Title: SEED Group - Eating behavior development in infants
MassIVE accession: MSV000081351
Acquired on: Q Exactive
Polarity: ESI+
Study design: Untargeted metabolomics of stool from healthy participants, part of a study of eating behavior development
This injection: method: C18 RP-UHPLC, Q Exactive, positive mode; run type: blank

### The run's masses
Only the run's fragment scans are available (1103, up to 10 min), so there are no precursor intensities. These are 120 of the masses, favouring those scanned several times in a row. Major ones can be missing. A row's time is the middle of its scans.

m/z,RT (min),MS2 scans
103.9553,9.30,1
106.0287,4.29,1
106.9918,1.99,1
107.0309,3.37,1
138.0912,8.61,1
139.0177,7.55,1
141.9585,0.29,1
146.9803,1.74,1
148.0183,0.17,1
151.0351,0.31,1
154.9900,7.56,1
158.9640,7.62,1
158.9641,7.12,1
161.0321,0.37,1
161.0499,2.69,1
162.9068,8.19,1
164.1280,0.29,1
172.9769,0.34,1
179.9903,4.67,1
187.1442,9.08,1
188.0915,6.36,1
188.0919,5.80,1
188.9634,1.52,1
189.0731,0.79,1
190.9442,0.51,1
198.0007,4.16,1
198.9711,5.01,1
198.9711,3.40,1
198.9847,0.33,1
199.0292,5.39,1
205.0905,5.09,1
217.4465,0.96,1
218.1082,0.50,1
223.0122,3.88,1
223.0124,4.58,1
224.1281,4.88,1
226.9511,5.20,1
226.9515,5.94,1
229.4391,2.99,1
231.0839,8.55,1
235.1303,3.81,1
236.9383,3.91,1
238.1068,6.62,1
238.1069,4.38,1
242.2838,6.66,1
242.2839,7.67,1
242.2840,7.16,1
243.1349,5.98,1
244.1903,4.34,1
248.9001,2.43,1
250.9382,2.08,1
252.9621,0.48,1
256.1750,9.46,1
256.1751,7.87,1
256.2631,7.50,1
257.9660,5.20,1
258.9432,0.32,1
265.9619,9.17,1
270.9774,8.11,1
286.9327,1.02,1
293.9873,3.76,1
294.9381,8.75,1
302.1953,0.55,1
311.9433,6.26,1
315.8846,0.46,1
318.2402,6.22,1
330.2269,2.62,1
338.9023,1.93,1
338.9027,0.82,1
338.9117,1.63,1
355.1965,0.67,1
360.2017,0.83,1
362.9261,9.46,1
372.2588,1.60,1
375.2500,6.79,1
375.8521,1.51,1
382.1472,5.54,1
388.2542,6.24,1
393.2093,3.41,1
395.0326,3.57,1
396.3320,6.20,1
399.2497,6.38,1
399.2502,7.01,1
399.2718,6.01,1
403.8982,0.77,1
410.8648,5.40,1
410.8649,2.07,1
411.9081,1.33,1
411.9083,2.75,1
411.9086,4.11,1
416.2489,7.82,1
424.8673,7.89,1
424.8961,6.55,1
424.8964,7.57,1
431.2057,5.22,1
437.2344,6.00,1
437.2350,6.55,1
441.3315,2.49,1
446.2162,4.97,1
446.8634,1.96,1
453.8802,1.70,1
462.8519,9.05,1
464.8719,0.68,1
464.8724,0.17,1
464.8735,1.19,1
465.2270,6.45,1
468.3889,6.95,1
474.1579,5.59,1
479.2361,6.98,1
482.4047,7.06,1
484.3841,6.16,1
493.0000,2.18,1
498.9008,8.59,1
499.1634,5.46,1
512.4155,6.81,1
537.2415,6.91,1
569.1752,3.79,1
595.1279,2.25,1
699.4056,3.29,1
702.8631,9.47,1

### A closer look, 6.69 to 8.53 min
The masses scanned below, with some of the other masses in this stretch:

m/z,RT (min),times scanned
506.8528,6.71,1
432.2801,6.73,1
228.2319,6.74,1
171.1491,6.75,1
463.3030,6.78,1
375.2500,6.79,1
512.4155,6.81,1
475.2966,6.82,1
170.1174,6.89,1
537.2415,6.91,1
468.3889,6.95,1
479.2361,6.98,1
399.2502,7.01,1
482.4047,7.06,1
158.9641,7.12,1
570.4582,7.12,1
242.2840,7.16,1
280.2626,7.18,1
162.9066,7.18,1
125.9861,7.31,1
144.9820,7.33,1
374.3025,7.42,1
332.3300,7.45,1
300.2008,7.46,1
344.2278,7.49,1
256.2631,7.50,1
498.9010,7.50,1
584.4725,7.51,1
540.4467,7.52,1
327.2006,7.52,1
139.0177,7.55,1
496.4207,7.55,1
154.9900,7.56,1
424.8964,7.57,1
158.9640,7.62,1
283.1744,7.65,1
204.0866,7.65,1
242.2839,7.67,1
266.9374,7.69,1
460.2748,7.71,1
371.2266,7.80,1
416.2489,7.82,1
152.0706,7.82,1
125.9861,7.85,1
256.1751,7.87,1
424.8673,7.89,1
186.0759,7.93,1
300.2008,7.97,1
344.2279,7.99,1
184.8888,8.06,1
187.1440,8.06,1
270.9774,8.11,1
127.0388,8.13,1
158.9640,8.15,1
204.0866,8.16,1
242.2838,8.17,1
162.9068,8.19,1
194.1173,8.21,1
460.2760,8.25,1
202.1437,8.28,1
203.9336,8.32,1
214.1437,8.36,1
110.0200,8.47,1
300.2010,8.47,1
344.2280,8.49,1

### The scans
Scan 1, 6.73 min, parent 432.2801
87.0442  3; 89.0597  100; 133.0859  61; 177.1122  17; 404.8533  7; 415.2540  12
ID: Likely Nonaethylene glycol, OCCOCCOCCOCCOCCOCCOCCOCCOCCO (C18H38O10, [M+NH4]+).
Structure candidates for C18H38O10 [M+NH4]+, most likely first:
- 0.88 Nonaethylene glycol, OCCOCCOCCOCCOCCOCCOCCOCCOCCO
- 0.12 something else
Peaks:
- 89.0597 = C4H9O2+ from *CCOCCO
- 133.0859 = C6H13O3+ from *CCOCCOCCO
- 177.1122 = C8H17O4+ from *CCOCCOCCOCCO
- 415.2540 = C18H39O10+ (NH3 lost)

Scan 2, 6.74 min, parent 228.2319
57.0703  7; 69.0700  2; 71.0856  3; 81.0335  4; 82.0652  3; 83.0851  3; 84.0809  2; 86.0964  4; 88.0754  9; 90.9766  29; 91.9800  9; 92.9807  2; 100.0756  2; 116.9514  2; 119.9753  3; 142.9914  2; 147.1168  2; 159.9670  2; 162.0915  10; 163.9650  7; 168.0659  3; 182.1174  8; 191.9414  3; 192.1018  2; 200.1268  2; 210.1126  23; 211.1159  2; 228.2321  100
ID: Composition C14H30NO+; not identified further. A better scan would help confirm this.

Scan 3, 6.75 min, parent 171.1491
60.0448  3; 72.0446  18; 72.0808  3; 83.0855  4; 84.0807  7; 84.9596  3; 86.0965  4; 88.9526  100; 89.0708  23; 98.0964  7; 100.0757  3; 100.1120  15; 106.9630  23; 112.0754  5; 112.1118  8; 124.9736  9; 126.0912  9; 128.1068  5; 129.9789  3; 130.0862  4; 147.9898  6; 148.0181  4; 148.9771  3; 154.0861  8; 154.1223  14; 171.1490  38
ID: Tentative composition C9H19N2O+. Much of the strong signal is not assigned to this ion.

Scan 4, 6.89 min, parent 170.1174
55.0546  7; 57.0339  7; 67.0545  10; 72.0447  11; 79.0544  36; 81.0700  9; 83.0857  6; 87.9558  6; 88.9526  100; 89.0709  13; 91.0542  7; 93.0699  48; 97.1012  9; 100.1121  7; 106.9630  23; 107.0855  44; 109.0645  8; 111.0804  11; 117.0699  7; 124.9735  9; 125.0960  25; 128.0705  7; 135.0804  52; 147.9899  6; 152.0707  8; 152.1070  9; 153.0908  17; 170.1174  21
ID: Composition C9H16NO2+; not identified further.
Peaks:
- 55.0546 = C4H7+ (C5H9NO2 lost)
- 57.0339 = C3H5O+ (C6H11NO lost)
- 67.0545 = C5H7+ (C4H9NO2 lost)
- 72.0447 = C3H6NO+ (C6H10O lost)
- 79.0544 = C6H7+ (C3H9NO2 lost)
- 81.0700 = C6H9+ (C3H7NO2 lost)
- 83.0857 = C6H11+ (C3H5NO2 lost)
- 91.0542 = C7H7+
- 93.0699 = C7H9+ (C2H7NO2 lost)
- 97.1012 = C7H13+ (C2H3NO2 lost)
- 100.1121 = C6H14N+ (C3H2O2 lost)
- 107.0855 = C8H11+ (CH5NO2 lost)
- 109.0645 = C7H9O+ (C2H7NO lost)
- 111.0804 = C7H11O+ (C2H5NO lost)
- 117.0699 = C9H9+ (2 H2O + NH3 lost)
- 125.0960 = C8H13O+ (CH3NO lost)
- 128.0705 = C6H10NO2+ (C3H6 lost)
- 135.0804 = C9H11O+ (H2O + NH3 lost)
- 152.1070 = C9H14NO+ (H2O lost)
- 153.0908 = C9H13O2+ (NH3 lost)
- 170.1174 = C9H16NO2+ precursor

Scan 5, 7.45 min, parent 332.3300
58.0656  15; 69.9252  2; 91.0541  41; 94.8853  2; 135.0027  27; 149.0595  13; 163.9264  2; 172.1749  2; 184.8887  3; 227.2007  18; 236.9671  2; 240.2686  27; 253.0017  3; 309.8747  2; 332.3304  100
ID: Tentatively dodecyl-[(4-ethylphenyl)methyl]-dimethylazanium, CCCCCCCCCCCC[N+](C)(C)Cc1ccc(CC)cc1 or a related isomer (C23H42N, [M]+). A better scan would help confirm this.
Peaks:
- 58.0656 = C3H8N+
- 91.0541 = C7H7+
- 240.2686 = C16H34N+ (C7H8 lost)
- 332.3304 = C23H42N+ precursor

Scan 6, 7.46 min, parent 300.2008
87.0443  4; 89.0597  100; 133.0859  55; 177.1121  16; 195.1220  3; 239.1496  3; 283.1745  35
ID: Best structure, with high confidence: Hexaethylene glycol, OCCOCCOCCOCCOCCOCCO (C12H26O7, [M+NH4]+).
Structure candidates for C12H26O7 [M+NH4]+, most likely first:
- 0.95 Hexaethylene glycol, OCCOCCOCCOCCOCCOCCO
- 0.05 something else
Peaks:
- 89.0597 = C4H9O2+ from *CCOCCO
- 133.0859 = C6H13O3+ from *CCOCCOCCO
- 283.1745 = C12H27O7+ (NH3 lost)

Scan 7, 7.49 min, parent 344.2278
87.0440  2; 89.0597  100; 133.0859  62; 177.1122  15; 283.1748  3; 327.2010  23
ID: Best structure, with high confidence: heptaethylene glycol, OCCOCCOCCOCCOCCOCCOCCO (C14H30O8, [M+NH4]+). Likely class: Organooxygen compounds.
Structure candidates for C14H30O8 [M+NH4]+, most likely first:
- 0.96 heptaethylene glycol, OCCOCCOCCOCCOCCOCCOCCO
- 0.04 something else
Peaks:
- 89.0597 = C4H9O2+ from *CCOCCO
- 133.0859 = C6H13O3+ from *CCOCCOCCO
- 177.1122 = C8H17O4+ from *CCOCCOCCOCCO
- 327.2010 = C14H31O8+ (NH3 lost)

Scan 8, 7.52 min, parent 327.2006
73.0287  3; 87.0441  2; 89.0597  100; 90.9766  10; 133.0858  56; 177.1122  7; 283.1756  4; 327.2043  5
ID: Best structure, with high confidence: heptaethylene glycol, OCCOCCOCCOCCOCCOCCOCCO (C14H30O8, [M+H]+). Likely class: Organooxygen compounds.
Structure candidates for C14H30O8 [M+H]+, most likely first:
- 0.98 heptaethylene glycol, OCCOCCOCCOCCOCCOCCOCCO
- 0.02 something else
Peaks:
- 89.0597 = C4H9O2+ from *CCOCCO
- 133.0858 = C6H13O3+ from *CCOCCOCCO
- 177.1122 = C8H17O4+ from *CCOCCOCCOCCO
- 283.1756 = C12H27O7+ (C2H4O lost)
- 327.2043 = C14H31O8+ precursor

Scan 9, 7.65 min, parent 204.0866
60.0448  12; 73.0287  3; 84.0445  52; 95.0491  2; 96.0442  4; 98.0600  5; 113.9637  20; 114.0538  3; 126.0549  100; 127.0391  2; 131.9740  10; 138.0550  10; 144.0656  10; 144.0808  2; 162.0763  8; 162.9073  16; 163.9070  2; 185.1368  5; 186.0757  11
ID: Composition C8H14NO5+; not identified further.
Peaks:
- 60.0448 = C2H6NO+ (C6H8O4 lost)
- 84.0445 = C4H6NO+ (C4H8O4 lost)
- 96.0442 = C5H6NO+ (C3H8O4 lost)
- 98.0600 = C5H8NO+ (C3H6O4 lost)
- 126.0549 = C6H8NO2+ (C2H6O3 lost)
- 138.0550 = C7H8NO2+
- 144.0656 = C6H10NO3+ (C2H4O2 lost)
- 162.0763 = C6H12NO4+ (C2H2O lost)
- 186.0757 = C8H12NO4+ (H2O lost)

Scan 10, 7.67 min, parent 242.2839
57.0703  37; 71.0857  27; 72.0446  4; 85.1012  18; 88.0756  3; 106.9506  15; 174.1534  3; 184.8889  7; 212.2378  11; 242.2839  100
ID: Composition C16H36N+; not identified further. Likely class: Organonitrogen compounds.
Peaks:
- 57.0703 = C4H9+ (C12H27N lost)
- 71.0857 = C5H11+ (C11H25N lost)
- 85.1012 = C6H13+ (C10H23N lost)
- 212.2378 = C14H30N+ (C2H6 lost)
- 242.2839 = C16H36N+ precursor

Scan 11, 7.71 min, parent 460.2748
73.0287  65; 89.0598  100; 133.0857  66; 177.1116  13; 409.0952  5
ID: C19H42NO11+; most likely C19H38O11 as [M+NH4]+. No structure assigned. Likely class: Carboxylic acids and derivatives.
Structure candidates for C19H38O11 [M+NH4]+, most likely first:
- 0.21 O=COCCOCCOCCOCCOCCOCCOCCOCCOCCO (in silico)
- 0.79 something else
Peaks:
- 73.0287 = C3H5O2+
- 89.0598 = C4H9O2+
- 133.0857 = C6H13O3+
- 177.1116 = C8H17O4+

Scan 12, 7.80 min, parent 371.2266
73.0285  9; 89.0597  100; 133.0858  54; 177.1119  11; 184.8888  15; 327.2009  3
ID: Best structure, with high confidence: Octaethylene glycol, OCCOCCOCCOCCOCCOCCOCCOCCO (C16H34O9, [M+H]+). Likely class: Organooxygen compounds.
Structure candidates for C16H34O9 [M+H]+, most likely first:
- 0.91 Octaethylene glycol, OCCOCCOCCOCCOCCOCCOCCOCCO
- 0.09 something else
Peaks:
- 73.0285 = C3H5O2+
- 89.0597 = C4H9O2+ from *CCOCCO
- 133.0858 = C6H13O3+ from *CCOCCOCCO
- 177.1119 = C8H17O4+ from *CCOCCOCCOCCO

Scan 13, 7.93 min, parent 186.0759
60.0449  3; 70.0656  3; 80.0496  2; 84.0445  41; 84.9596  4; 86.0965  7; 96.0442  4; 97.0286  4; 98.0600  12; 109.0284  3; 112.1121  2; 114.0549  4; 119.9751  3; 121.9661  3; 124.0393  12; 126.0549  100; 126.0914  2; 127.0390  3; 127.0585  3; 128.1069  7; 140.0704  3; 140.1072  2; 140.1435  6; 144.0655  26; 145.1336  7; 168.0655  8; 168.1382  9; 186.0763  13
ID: Composition C8H12NO4+; not identified further.
Structure candidates, most likely first:
- 0.06 CC(=O)NC1C2OCC(O2)C(O)C1O as [M+H-H2O]+
- 0.05 N-acetylglucosamine, CC(=O)NC1C(O)OC(CO)C(O)C1O as [M+H-2H2O]+
- 0.03 CC(=O)NC1=CC(O)C(CO)OC1O as [M+H-H2O]+
- 0.86 something else
Peaks:
- 84.0445 = C4H6NO+ (C4H6O3 lost)
- 86.0965 = C5H12N+ (C3O4 lost)
- 96.0442 = C5H6NO+ (C3H6O3 lost)
- 97.0286 = C5H5O2+ (C3H7NO2 lost)
- 98.0600 = C5H8NO+ (C3H4O3 lost)
- 124.0393 = C6H6NO2+ (C2H6O2 lost)
- 126.0549 = C6H8NO2+ (C2H4O2 lost)
- 144.0655 = C6H10NO3+ (C2H2O lost)
- 168.0655 = C8H10NO3+ (H2O lost)
- 186.0763 = C8H12NO4+ precursor

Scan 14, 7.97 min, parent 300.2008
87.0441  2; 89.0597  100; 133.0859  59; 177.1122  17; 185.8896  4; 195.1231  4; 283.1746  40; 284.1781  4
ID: Best structure, with high confidence: Hexaethylene glycol, OCCOCCOCCOCCOCCOCCO (C12H26O7, [M+NH4]+). Likely class: Organooxygen compounds.
Structure candidates for C12H26O7 [M+NH4]+, most likely first:
- 0.94 Hexaethylene glycol, OCCOCCOCCOCCOCCOCCO
- 0.06 something else
Peaks:
- 89.0597 = C4H9O2+ from *CCOCCO
- 133.0859 = C6H13O3+ from *CCOCCOCCO
- 283.1746 = C12H27O7+ (NH3 lost)

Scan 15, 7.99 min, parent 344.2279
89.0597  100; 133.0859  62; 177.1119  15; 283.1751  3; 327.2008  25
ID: Best structure, with high confidence: heptaethylene glycol, OCCOCCOCCOCCOCCOCCOCCO (C14H30O8, [M+NH4]+). Likely class: Organooxygen compounds.
Structure candidates for C14H30O8 [M+NH4]+, most likely first:
- 0.96 heptaethylene glycol, OCCOCCOCCOCCOCCOCCOCCO
- 0.04 something else
Peaks:
- 89.0597 = C4H9O2+ from *CCOCCO
- 133.0859 = C6H13O3+ from *CCOCCOCCO
- 177.1119 = C8H17O4+ from *CCOCCOCCOCCO
- 327.2008 = C14H31O8+ (NH3 lost)

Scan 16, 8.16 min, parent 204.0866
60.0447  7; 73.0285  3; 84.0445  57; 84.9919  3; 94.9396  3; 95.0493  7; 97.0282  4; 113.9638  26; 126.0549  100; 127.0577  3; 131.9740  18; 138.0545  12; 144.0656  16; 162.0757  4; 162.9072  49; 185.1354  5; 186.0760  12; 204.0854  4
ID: Composition C8H14NO5+; not identified further.
Structure candidates for C8H15NO6 [M+H-H2O]+, most likely first:
- 0.15 N-acetylglucosamine, CC(=O)NC1C(O)OC(CO)C(O)C1O
- 0.85 something else
Peaks:
- 60.0447 = C2H6NO+ (C6H8O4 lost)
- 84.0445 = C4H6NO+ (C4H8O4 lost)
- 95.0493 = C6H7O+ (C2H7NO4 lost)
- 126.0549 = C6H8NO2+ (C2H6O3 lost)
- 138.0545 = C7H8NO2+
- 144.0656 = C6H10NO3+ (C2H4O2 lost)
- 162.0757 = C6H12NO4+ (C2H2O lost)
- 186.0760 = C8H12NO4+ (H2O lost)
- 204.0854 = C8H14NO5+ precursor

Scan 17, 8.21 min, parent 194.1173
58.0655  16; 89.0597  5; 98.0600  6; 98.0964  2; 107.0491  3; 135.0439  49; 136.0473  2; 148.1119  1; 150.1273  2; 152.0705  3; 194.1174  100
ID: Composition C11H16NO2+; not identified further.
Structure candidates for C11H16NO2 [M]+, most likely first:
- 0.06 C[N+](C)(C)CC(=O)c1ccc(O)cc1 (in silico)
- 0.04 (4-carboxyphenyl)methyl-trimethylazanium, C[N+](C)(C)Cc1ccc(C(=O)O)cc1
- 0.90 something else
Peaks:
- 58.0655 = C3H8N+ (C8H8O2 lost)
- 98.0600 = C5H8NO+ (C6H8O lost)
- 98.0964 = C6H12N+ (C5H4O2 lost)
- 107.0491 = C7H7O+ (C4H9NO lost)
- 135.0439 = C8H7O2+ (C3H9N lost)
- 152.0705 = C8H10NO2+ (C3H6 lost)
- 194.1174 = C11H16NO2+ precursor

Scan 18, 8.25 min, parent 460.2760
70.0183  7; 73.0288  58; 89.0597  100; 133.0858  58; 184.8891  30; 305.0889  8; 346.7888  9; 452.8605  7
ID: C19H42NO11+; most likely C19H38O11 as [M+NH4]+. No structure assigned. Likely class: Carboxylic acids and derivatives.
Structure candidates for C19H38O11 [M+NH4]+, most likely first:
- 0.21 O=COCCOCCOCCOCCOCCOCCOCCOCCOCCO (in silico)
- 0.79 something else
Peaks:
- 73.0288 = C3H5O2+
- 89.0597 = C4H9O2+
- 133.0858 = C6H13O3+

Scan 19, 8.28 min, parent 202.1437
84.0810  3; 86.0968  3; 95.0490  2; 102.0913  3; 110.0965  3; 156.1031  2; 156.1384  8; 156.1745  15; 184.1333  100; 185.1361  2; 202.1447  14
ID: Tentative composition C10H20NO3+.
Peaks:
- 156.1384 = C9H18NO+ (CH2O2 lost)
- 184.1333 = C10H18NO2+ (H2O lost)
- 202.1447 = C10H20NO3+ precursor

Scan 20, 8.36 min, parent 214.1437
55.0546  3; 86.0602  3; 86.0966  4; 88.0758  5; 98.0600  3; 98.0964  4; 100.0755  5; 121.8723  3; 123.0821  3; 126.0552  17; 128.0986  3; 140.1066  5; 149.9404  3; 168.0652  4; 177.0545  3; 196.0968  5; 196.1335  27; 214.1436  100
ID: Composition C11H20NO3+; not identified further.
Peaks:
- 55.0546 = C4H7+ (C7H13NO3 lost)
- 86.0602 = C4H8NO+ (C7H12O2 lost)
- 86.0966 = C5H12N+ (C6H8O3 lost)
- 88.0758 = C4H10NO+ (C7H10O2 lost)
- 98.0600 = C5H8NO+ (C6H12O2 lost)
- 98.0964 = C6H12N+ (C5H8O3 lost)
- 100.0755 = C5H10NO+ (C6H10O2 lost)
- 126.0552 = C6H8NO2+ (C5H12O lost)
- 140.1066 = C8H14NO+ (C3H6O2 lost)
- 196.1335 = C11H18NO2+ (H2O lost)
- 214.1436 = C11H20NO3+ precursor

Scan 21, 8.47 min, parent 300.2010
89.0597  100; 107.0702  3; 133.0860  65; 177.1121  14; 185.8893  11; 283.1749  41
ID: Best structure, with high confidence: Hexaethylene glycol, OCCOCCOCCOCCOCCOCCO (C12H26O7, [M+NH4]+).
Structure candidates for C12H26O7 [M+NH4]+, most likely first:
- 0.94 Hexaethylene glycol, OCCOCCOCCOCCOCCOCCO
- 0.06 something else
Peaks:
- 89.0597 = C4H9O2+ from *CCOCCO
- 133.0860 = C6H13O3+ from *CCOCCOCCO
- 283.1749 = C12H27O7+ (NH3 lost)

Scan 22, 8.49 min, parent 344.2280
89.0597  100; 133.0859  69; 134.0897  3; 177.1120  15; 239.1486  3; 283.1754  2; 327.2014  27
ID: Best structure, with high confidence: heptaethylene glycol, OCCOCCOCCOCCOCCOCCOCCO (C14H30O8, [M+NH4]+). Likely class: Organooxygen compounds.
Structure candidates for C14H30O8 [M+NH4]+, most likely first:
- 0.96 heptaethylene glycol, OCCOCCOCCOCCOCCOCCOCCO
- 0.04 something else
Peaks:
- 89.0597 = C4H9O2+ from *CCOCCO
- 133.0859 = C6H13O3+ from *CCOCCOCCO
- 177.1120 = C8H17O4+ from *CCOCCOCCOCCO
- 327.2014 = C14H31O8+ (NH3 lost)

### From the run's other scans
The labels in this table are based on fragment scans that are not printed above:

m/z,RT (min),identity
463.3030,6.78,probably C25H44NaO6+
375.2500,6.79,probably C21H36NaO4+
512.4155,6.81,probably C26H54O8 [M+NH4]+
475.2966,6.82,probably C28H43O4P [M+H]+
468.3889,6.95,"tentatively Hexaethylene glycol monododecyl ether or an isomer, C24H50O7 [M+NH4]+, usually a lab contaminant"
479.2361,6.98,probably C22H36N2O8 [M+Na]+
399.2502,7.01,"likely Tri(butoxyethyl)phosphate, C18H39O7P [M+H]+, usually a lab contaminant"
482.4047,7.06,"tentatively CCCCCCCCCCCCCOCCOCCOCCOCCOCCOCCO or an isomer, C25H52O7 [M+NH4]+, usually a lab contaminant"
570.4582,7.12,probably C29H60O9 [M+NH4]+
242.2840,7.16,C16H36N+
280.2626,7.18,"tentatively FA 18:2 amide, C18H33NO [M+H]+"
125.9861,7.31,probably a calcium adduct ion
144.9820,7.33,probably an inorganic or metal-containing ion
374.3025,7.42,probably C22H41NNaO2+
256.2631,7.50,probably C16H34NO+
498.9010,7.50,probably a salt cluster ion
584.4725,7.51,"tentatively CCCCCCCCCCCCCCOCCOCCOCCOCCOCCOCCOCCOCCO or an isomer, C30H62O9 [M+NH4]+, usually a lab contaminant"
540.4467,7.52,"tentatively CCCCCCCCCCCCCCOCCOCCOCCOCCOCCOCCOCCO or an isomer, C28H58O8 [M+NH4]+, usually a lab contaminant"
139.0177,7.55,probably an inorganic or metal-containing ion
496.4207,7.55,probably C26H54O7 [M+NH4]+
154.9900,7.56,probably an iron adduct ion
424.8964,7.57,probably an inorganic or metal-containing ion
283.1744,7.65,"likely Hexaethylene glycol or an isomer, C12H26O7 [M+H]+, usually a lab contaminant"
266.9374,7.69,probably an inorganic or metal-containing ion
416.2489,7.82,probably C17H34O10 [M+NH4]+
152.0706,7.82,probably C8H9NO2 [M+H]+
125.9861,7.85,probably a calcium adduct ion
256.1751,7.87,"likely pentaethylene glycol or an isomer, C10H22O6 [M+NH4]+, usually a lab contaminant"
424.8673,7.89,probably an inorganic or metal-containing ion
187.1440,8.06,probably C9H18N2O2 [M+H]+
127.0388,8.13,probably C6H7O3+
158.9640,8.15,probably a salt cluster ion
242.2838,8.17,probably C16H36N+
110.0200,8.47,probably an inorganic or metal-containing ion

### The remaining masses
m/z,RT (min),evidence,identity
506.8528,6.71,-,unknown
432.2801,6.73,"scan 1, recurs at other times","likely Nonaethylene glycol, C18H38O10 [M+NH4]+, usually a lab contaminant (perhaps background, or a peak's tail)"
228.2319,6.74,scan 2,probably C14H30NO+
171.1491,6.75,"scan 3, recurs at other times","tentatively C9H19N2O+ (the spectrum may be mixed) (perhaps background, or a peak's tail)"
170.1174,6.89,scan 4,C9H16NO2+
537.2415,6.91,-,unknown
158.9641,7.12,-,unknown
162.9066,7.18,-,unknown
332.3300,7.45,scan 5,"tentatively dodecyl-[(4-ethylphenyl)methyl]-dimethylazanium or an isomer, C23H42N [M]+, usually a lab contaminant"
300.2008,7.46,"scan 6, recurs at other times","Hexaethylene glycol, C12H26O7 [M+NH4]+, usually a lab contaminant (perhaps background, or a peak's tail)"
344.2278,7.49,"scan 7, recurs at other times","heptaethylene glycol, C14H30O8 [M+NH4]+, usually a lab contaminant (perhaps background, or a peak's tail)"
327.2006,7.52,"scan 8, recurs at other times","heptaethylene glycol, C14H30O8 [M+H]+, usually a lab contaminant (perhaps background, or a peak's tail)"
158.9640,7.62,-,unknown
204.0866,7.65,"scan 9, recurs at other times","C8H14NO5+ (perhaps background, or a peak's tail)"
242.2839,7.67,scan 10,C16H36N+
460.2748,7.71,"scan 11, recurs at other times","probably C19H38O11 [M+NH4]+ (perhaps background, or a peak's tail)"
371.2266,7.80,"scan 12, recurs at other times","Octaethylene glycol, C16H34O9 [M+H]+, usually a lab contaminant (perhaps background, or a peak's tail)"
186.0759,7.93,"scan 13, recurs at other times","C8H12NO4+ (perhaps background, or a peak's tail)"
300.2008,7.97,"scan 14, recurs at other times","Hexaethylene glycol, C12H26O7 [M+NH4]+, usually a lab contaminant (perhaps background, or a peak's tail)"
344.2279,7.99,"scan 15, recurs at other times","heptaethylene glycol, C14H30O8 [M+NH4]+, usually a lab contaminant (perhaps background, or a peak's tail)"
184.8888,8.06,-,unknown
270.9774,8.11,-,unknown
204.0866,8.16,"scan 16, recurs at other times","C8H14NO5+ (perhaps background, or a peak's tail)"
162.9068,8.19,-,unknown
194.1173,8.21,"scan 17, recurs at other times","C11H16NO2+ (perhaps background, or a peak's tail)"
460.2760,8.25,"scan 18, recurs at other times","probably C19H38O11 [M+NH4]+ (perhaps background, or a peak's tail)"
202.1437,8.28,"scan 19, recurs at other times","tentatively C10H20NO3+ (perhaps background, or a peak's tail)"
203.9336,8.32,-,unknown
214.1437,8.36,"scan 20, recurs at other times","C11H20NO3+ (perhaps background, or a peak's tail)"
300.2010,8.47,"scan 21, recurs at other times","Hexaethylene glycol, C12H26O7 [M+NH4]+, usually a lab contaminant (perhaps background, or a peak's tail)"
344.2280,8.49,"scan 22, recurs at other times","heptaethylene glycol, C14H30O8 [M+NH4]+, usually a lab contaminant (perhaps background, or a peak's tail)"